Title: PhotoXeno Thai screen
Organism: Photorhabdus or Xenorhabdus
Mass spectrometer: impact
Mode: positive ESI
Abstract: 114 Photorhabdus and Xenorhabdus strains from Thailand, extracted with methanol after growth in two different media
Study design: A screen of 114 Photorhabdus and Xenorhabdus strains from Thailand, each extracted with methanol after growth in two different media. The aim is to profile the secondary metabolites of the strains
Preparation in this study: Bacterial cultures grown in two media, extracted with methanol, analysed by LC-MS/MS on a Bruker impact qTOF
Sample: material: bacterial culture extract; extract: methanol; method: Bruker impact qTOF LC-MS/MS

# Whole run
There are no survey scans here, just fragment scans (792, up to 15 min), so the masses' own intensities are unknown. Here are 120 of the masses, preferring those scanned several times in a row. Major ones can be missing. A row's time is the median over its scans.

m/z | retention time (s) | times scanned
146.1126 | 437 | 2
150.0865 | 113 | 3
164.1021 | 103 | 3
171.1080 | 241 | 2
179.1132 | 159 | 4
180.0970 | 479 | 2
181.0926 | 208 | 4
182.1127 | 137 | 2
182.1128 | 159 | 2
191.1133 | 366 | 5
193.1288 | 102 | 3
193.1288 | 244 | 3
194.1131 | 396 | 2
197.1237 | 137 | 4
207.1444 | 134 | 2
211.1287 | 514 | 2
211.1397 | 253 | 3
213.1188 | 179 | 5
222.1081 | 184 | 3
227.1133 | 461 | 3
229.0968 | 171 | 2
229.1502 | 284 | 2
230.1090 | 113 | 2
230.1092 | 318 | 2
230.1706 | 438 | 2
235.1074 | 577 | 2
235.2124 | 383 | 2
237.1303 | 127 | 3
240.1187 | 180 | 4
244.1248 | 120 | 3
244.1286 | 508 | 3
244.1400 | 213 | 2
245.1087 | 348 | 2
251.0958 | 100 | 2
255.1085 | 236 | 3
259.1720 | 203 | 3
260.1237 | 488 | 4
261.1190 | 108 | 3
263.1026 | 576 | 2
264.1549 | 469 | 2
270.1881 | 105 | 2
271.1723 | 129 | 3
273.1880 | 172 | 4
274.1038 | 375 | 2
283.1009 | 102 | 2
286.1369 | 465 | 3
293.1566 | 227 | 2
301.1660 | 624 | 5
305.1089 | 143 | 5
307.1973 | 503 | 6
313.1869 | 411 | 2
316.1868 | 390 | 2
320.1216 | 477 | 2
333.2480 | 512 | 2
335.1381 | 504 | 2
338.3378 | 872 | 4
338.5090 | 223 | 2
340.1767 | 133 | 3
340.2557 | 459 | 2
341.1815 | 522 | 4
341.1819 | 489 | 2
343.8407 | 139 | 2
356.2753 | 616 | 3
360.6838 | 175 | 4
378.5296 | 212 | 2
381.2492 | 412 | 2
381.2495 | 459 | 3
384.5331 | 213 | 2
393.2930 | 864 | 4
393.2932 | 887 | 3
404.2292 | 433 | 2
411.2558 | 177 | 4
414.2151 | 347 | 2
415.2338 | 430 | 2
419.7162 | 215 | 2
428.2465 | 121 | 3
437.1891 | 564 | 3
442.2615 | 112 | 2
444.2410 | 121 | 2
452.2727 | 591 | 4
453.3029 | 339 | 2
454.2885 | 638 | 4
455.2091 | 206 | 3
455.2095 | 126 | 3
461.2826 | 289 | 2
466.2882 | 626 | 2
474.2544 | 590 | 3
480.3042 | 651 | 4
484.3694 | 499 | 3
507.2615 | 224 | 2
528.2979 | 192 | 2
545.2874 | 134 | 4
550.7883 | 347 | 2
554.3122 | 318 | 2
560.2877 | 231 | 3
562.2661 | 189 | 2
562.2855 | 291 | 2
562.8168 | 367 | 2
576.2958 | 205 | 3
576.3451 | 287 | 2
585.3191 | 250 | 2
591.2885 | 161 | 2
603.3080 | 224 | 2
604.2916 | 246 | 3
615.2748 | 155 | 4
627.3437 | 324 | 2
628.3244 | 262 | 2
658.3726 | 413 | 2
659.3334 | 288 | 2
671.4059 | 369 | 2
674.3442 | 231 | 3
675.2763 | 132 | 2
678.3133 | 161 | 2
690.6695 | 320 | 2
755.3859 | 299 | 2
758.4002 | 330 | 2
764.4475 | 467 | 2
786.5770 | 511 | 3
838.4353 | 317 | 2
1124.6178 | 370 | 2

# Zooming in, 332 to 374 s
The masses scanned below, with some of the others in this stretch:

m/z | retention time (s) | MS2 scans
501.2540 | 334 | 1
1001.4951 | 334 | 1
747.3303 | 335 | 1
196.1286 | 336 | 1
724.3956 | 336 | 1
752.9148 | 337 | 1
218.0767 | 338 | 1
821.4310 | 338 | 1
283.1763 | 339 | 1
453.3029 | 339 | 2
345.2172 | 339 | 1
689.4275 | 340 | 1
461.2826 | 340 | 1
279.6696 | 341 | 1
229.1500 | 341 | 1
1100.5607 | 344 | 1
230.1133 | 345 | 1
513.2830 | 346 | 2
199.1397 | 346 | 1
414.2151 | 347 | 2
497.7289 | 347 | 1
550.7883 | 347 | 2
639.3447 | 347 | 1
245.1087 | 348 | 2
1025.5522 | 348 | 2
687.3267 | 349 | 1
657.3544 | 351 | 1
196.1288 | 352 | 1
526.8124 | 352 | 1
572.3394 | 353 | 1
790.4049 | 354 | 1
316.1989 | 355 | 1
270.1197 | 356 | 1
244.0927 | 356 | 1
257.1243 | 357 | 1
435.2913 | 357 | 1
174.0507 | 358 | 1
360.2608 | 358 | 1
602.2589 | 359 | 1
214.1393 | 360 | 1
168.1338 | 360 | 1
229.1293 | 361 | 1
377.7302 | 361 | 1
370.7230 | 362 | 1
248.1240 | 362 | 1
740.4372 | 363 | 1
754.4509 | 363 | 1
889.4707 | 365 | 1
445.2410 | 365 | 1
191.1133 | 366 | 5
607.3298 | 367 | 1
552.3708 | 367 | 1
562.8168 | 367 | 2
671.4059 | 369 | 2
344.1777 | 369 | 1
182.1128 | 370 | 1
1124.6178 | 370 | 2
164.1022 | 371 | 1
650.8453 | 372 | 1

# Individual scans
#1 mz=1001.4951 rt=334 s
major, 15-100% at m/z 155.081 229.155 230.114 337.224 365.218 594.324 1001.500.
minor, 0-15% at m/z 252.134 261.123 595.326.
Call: [M+H]+ of C50H68N10O12; a weak lead is CCC(C)C(NC(=O)C1CCCN1C(=O)CNC(=O)C1CCCN1C(=O)C(Cc1ccccc1)NC(=O)C1CCCN1C(=O)C(N)Cc1ccc(O)cc1)C(=O)N1CCCC1C(=O)NC(CC(N)=O)C(=O)O or something close to it. (p = 0.51).
Possible structures for C50H68N10O12 [M+H]+ (probability):
  CCC(C)C(NC(=O)C1CCCN1C(=O)CNC(=O)C1CCCN1C(=O)C(Cc1ccccc1)NC(=O)C1CCCN1C(=O)C(N)Cc1ccc(O)cc1)C(=O)N1CCCC1C(=O)NC(CC(N)=O)C(=O)O: 0.38
  none of these: 0.62
Peak assignments:
  155.081 = C7H11N2O2+
  1001.500 = precursor

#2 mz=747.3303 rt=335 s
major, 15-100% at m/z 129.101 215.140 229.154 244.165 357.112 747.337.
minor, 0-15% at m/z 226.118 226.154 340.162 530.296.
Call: Formula: undetermined. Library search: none.

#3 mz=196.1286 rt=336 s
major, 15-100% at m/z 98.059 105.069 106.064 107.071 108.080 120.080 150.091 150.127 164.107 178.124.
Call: Formula: undetermined. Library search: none.

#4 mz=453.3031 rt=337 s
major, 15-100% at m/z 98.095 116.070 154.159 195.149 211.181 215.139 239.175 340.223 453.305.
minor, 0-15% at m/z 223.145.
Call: Ion C23H41N4O5+, likely [M+H]+ of C23H40N4O5; structure open. (p = 0.75).
Peak assignments:
  98.095 = C6H12N+
  116.070 = C5H10NO2+
  154.159 = C10H20N+
  195.149 = C11H19N2O+
  211.181 = C12H23N2O+
  215.139 = C10H19N2O3+
  453.305 = precursor

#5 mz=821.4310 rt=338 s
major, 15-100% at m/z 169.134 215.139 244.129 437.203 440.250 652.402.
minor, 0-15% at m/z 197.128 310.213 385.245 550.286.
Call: Ion formula probably C38H61N8O12+. (p = 0.65).
Peak assignments:
  169.134 = C9H17N2O+
  197.128 = C10H17N2O2+
  215.139 = C10H19N2O3+

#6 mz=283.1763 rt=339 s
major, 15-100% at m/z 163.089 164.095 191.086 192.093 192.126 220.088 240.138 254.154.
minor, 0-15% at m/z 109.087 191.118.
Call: Tentative formulas, best first: C18H23N2O+, score 0.28. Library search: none.

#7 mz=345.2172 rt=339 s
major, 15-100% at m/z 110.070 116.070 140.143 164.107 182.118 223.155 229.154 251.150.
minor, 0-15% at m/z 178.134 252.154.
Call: Small ions: 140.143 C9H18N+, 116.070 C5H10NO2+. Tentative formulas, best first: C20H29N2O3+, score 0.09. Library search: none.

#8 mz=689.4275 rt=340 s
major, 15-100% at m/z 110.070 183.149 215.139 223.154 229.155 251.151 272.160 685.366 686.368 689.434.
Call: [M+H]+ of C34H56N8O7; a weak lead is CC(C)CC(N)C(=O)NC(Cc1cnc[nH]1)C(=O)NC(CC(C)C)C(=O)N1CCCC1C(=O)NC(CC(C)C)C(=O)N1CCCC1C(=O)O or something close to it. (p = 0.51).
Peak assignments:
  110.070 = C5H8N3+
  183.149 = C10H19N2O+
  215.139 = C10H19N2O3+
  689.434 = precursor

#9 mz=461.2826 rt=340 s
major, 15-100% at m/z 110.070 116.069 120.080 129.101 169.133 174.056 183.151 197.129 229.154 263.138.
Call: Small ions: 116.069 C5H10NO2+. Tentative formulas, best first: C22H41N2O8+, score 0.13. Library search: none.

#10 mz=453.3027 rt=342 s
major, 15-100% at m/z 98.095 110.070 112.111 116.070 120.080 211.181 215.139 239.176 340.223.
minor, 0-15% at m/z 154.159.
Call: Ion C23H41N4O5+, likely [M+H]+ of C23H40N4O5; structure open. This scan alone may not settle the call. (p = 0.71).
Peak assignments:
  98.095 = C6H12N+
  110.070 = C5H8N3+
  112.111 = C7H14N+
  116.070 = C5H10NO2+
  154.159 = C10H20N+
  211.181 = C12H23N2O+
  215.139 = C10H19N2O3+

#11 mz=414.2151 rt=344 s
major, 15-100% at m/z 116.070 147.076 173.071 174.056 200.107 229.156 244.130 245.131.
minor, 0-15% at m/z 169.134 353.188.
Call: Small ions: 169.134 C9H17N2O+, 116.070 C5H10NO2+. Formula: undetermined. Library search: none.

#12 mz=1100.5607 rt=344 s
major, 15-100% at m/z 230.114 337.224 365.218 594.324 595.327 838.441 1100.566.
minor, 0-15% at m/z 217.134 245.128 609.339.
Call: Ion formula C55H78N11O13+; adduct and structure open. (p = 0.98).
Peak assignments:
  217.134 = C13H17N2O+
  1100.566 = precursor

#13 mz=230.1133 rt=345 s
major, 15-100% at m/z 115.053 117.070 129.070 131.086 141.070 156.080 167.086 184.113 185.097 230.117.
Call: Tentative formulas, best first: C14H16NO2+, score 0.44. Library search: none.

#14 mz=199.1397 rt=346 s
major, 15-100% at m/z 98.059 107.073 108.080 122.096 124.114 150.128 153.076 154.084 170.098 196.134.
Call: Neutral losses: C2H7N to 154.084. Formula: undetermined. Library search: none.

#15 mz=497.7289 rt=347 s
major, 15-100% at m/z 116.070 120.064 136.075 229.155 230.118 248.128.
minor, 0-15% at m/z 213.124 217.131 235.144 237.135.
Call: Small ions: 120.064 C4H10NO3+, 116.070 C5H10NO2+. Formula: undetermined. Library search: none.

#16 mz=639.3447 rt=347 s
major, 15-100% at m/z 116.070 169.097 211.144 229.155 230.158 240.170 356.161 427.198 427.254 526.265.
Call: Ion C33H47N6O7+, likely [M+H]+ of C33H46N6O7; structure open. This scan alone may not settle the call. (p = 0.85).
Peak assignments:
  116.070 = C5H10NO2+
  169.097 = C8H13N2O2+
  211.144 = C11H19N2O2+
  229.155 = C11H21N2O3+
  240.170 = C12H22N3O2+
  427.198 = C22H27N4O5+

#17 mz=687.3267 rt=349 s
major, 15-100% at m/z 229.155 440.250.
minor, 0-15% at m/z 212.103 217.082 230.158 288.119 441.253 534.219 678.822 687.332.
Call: Formula: undetermined. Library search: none.

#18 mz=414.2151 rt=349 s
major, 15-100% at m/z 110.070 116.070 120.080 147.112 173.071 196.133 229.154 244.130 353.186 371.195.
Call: Small ions: 116.070 C5H10NO2+. Tentative formulas, best first: C26H28N3O2+, score 0.44. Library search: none.

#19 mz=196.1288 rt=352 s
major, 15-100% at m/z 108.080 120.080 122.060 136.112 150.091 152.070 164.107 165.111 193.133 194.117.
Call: Formula: undetermined. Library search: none.

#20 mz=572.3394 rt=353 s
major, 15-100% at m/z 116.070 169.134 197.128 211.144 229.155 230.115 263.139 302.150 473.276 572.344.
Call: [M+H]+ of C30H45N5O6; a weak lead is CC(C)CC(NC(=O)C(Cc1ccccc1)NC(=O)C1CCCN1C(=O)C1CCCN1C(=O)C(N)C(C)C)C(=O)O or something close to it. (p = 0.50).
Peak assignments:
  116.070 = C5H10NO2+
  169.134 = C9H17N2O+
  197.128 = C10H17N2O2+
  211.144 = C11H19N2O2+
  473.276 = C25H37N4O5+ (loss of C5H9NO)
  572.344 = precursor

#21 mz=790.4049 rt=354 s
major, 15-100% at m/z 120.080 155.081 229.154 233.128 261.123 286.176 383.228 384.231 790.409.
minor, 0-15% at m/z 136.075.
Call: Likely CCC(C)C(NC(=O)C1CCCN1C(=O)CNC(=O)C1CCCN1C(=O)C(Cc1ccccc1)NC(=O)C1CCCN1C(=O)C(N)Cc1ccc(O)cc1)C(=O)O or a close isomer (C41H55N7O9, [M+H]+). (p = 0.72).
Peak assignments:
  136.075 = C8H10NO+
  155.081 = C7H11N2O2+
  229.154 = C11H21N2O3+
  233.128 = C13H17N2O2+
  790.409 = precursor

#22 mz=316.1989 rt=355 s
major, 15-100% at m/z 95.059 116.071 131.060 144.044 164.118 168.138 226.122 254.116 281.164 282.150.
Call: Neutral losses: H2O + NH3 to 281.164. Tentative formulas, best first: C18H26N3O2+, score 0.88. The first would be C18H25N3O2 as [M+H]+. Under C18H26N3O2+: fragment formulas: 281.164 C18H21N2O+, 226.122 C15H16NO+, 168.138 C10H18NO+, 144.044 C9H6NO+, 131.060 C8H7N2+, 116.071 C5H10NO2+, 95.059 C5H7N2+. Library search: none.

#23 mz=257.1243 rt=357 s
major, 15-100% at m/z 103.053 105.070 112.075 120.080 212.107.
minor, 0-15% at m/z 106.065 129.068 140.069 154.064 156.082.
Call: Tentative formulas, best first: C15H17N2O2+, score 0.14. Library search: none.

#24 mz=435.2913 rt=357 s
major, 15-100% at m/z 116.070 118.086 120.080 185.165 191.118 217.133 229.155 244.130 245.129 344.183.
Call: Small ions: 118.086 C5H12NO2+, 116.070 C5H10NO2+. Formula: undetermined. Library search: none.

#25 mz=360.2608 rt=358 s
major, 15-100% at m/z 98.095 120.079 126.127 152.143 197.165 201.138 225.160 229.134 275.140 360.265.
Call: Small ions: 152.143 C10H18N+, 126.127 C8H16N+, 98.095 C6H12N+. Formula: undetermined. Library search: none.

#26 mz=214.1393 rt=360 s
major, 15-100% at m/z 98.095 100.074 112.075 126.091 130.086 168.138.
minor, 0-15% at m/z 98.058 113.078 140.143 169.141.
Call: Small ions: 140.143 C9H18N+. Formula: undetermined. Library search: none.

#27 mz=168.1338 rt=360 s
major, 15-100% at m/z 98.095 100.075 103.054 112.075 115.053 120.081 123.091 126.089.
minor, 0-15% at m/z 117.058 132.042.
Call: Small ions: 98.095 C6H12N+. Formula: undetermined. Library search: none.

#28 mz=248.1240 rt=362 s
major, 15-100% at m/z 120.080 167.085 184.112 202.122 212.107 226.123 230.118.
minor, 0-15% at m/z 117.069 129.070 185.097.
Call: Tentative formulas, best first: C14H18NO3+, score 0.56. The first would be C14H17NO3 as [M+H]+. Under C14H18NO3+: fragments: 230.118 C14H16NO2+, 212.107 C14H14NO+, 202.122 C13H16NO+, 185.097 C13H13O+, 184.112 C13H14N+, 167.085 C13H11+, 129.070 C10H9+, 117.069 C9H9+. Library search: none.

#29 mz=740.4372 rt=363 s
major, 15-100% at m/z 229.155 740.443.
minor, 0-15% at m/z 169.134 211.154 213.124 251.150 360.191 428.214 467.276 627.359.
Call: Tentative formulas, best first: C48H58N3O4+, score 0.08. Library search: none.

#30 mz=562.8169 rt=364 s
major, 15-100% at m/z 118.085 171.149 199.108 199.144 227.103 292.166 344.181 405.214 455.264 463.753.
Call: Small ions: 118.085 C5H12NO2+. Formula: undetermined. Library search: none.

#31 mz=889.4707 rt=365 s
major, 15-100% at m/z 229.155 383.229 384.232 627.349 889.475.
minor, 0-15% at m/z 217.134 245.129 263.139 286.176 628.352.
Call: [M+H]+ of C46H64N8O10; a weak lead is CCC(C)C(NC(=O)C1CCCN1C(=O)CNC(=O)C1CCCN1C(=O)C(Cc1ccccc1)NC(=O)C1CCCN1C(=O)C(Cc1ccc(O)cc1)NC(=O)C(N)C(C)C)C(=O)O or something close to it. (p = 0.51). Class: Carboxylic acids and derivatives.
Possible structures for C46H64N8O10 [M+H]+ (probability):
  CCC(C)C(NC(=O)C1CCCN1C(=O)CNC(=O)C1CCCN1C(=O)C(Cc1ccccc1)NC(=O)C1CCCN1C(=O)C(Cc1ccc(O)cc1)NC(=O)C(N)C(C)C)C(=O)O: 0.38
  none of these: 0.62
Peak assignments:
  217.134 = C13H17N2O+
  229.155 = C11H21N2O3+
  889.475 = precursor

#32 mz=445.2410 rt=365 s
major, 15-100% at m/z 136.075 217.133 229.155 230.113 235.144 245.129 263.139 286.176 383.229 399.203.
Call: Neutral losses: C2H6O to 399.203. Tentative formulas, best first: C23H33N4O5+, score 0.10. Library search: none.

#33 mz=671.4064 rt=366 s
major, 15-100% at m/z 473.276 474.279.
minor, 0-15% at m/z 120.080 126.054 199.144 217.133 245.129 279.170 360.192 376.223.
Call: [M+H]+ of C35H54N6O7; a weak lead is CC(C)CC(NC(=O)C(Cc1ccccc1)NC(=O)C1CCCN1C(=O)C1CCCN1C(=O)C(NC(=O)C(N)C(C)C)C(C)C)C(=O)O or something close to it. (p = 0.58).
Peak assignments:
  126.054 = C6H8NO2+
  199.144 = C10H19N2O2+
  217.133 = C13H17N2O+
  473.276 = C25H37N4O5+

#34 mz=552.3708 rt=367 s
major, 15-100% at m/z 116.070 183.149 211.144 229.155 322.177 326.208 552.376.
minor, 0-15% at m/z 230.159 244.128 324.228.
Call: Ion C28H50N5O6+, likely [M+H]+ of C28H49N5O6; structure open. (p = 0.83).
Possible structures for C28H49N5O6 [M+H]+ (probability):
  CC(C)CC(N)C(=O)N1CCCC1C(=O)NC(CC(C)C)C(=O)N1CCCC1C(=O)NC(CC(C)C)C(=O)O: 0.11
  CCC(C)C(N)C(=O)N1CCCC1C(=O)NC(C(=O)N1CCCC1C(=O)NC(C(=O)O)C(C)CC)C(C)CC (in silico): 0.04
  none of these: 0.85
Peak assignments:
  116.070 = C5H10NO2+
  183.149 = C10H19N2O+
  211.144 = C11H19N2O2+
  244.128 = C10H18N3O4+
  322.177 = C16H24N3O4+
  324.228 = C17H30N3O3+
  326.208 = C16H28N3O4+
  552.376 = precursor

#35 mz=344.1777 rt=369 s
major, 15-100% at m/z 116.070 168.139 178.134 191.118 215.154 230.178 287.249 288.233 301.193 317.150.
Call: Small ions: 168.139 C10H18NO+, 116.070 C5H10NO2+. Formula: undetermined. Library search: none.

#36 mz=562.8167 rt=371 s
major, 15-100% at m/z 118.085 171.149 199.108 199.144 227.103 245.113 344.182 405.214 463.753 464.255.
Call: Small ions: 118.085 C5H12NO2+. Formula: undetermined. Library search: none.

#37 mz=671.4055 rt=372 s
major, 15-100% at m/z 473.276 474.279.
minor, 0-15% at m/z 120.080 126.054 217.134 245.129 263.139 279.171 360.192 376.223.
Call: [M+H]+ of C35H54N6O7; a weak lead is CC(C)CC(NC(=O)C(Cc1ccccc1)NC(=O)C1CCCN1C(=O)C1CCCN1C(=O)C(NC(=O)C(N)C(C)C)C(C)C)C(=O)O or something close to it. (p = 0.58). Class: Polypeptides.
Peak assignments:
  126.054 = C6H8NO2+
  217.134 = C13H17N2O+
  473.276 = C25H37N4O5+

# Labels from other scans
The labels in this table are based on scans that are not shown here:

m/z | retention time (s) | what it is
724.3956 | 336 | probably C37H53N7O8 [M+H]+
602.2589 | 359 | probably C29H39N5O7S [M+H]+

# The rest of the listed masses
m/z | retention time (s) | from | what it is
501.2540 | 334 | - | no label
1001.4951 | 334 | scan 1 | tentatively CCC(C)C(NC(=O)C1CCCN1C(=O)CNC(=O)C1CCCN1C(=O)C(Cc1ccccc1)NC(=O)C1CCCN1C(=O)C(N)Cc1ccc(O)cc1)C(=O)N1CCCC1C(=O)NC(CC(N)=O)C(=O)O or an isomer, C50H68N10O12 [M+H]+
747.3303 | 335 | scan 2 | no label
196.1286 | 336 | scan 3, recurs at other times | no label (perhaps background, or a peak's tail)
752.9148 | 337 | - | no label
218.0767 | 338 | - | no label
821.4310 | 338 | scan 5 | tentatively C38H61N8O12+
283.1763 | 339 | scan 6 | no label
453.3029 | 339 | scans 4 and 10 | probably C23H40N4O5 [M+H]+
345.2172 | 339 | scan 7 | no label
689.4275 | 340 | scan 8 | tentatively CC(C)CC(N)C(=O)NC(Cc1cnc[nH]1)C(=O)NC(CC(C)C)C(=O)N1CCCC1C(=O)NC(CC(C)C)C(=O)N1CCCC1C(=O)O or an isomer, C34H56N8O7 [M+H]+
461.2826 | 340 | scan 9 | no label
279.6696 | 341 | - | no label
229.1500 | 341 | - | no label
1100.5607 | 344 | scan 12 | C55H78N11O13+
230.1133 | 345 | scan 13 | no label
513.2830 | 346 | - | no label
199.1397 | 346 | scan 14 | no label
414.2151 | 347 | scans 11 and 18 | no label
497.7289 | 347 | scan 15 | no label
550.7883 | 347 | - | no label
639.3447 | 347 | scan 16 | probably C33H46N6O7 [M+H]+
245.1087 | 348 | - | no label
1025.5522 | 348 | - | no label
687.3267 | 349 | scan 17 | no label
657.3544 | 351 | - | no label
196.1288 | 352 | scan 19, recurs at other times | no label (perhaps background, or a peak's tail)
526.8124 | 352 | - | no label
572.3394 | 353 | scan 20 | tentatively CC(C)CC(NC(=O)C(Cc1ccccc1)NC(=O)C1CCCN1C(=O)C1CCCN1C(=O)C(N)C(C)C)C(=O)O or an isomer, C30H45N5O6 [M+H]+
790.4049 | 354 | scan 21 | likely CCC(C)C(NC(=O)C1CCCN1C(=O)CNC(=O)C1CCCN1C(=O)C(Cc1ccccc1)NC(=O)C1CCCN1C(=O)C(N)Cc1ccc(O)cc1)C(=O)O or an isomer, C41H55N7O9 [M+H]+
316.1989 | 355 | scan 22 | no label
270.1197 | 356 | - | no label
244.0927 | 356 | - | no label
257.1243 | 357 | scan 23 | no label
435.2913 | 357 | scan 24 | no label
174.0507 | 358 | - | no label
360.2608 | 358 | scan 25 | no label
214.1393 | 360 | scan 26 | no label
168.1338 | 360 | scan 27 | no label
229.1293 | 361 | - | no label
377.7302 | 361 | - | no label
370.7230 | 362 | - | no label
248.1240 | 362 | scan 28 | no label
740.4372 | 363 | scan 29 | no label
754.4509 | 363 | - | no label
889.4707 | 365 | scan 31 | tentatively CCC(C)C(NC(=O)C1CCCN1C(=O)CNC(=O)C1CCCN1C(=O)C(Cc1ccccc1)NC(=O)C1CCCN1C(=O)C(Cc1ccc(O)cc1)NC(=O)C(N)C(C)C)C(=O)O or an isomer, C46H64N8O10 [M+H]+
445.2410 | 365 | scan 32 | no label
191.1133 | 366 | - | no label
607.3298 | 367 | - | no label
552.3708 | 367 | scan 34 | probably C28H49N5O6 [M+H]+
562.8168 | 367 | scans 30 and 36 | no label
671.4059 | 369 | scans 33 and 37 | tentatively CC(C)CC(NC(=O)C(Cc1ccccc1)NC(=O)C1CCCN1C(=O)C1CCCN1C(=O)C(NC(=O)C(N)C(C)C)C(C)C)C(=O)O or an isomer, C35H54N6O7 [M+H]+
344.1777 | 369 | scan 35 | no label
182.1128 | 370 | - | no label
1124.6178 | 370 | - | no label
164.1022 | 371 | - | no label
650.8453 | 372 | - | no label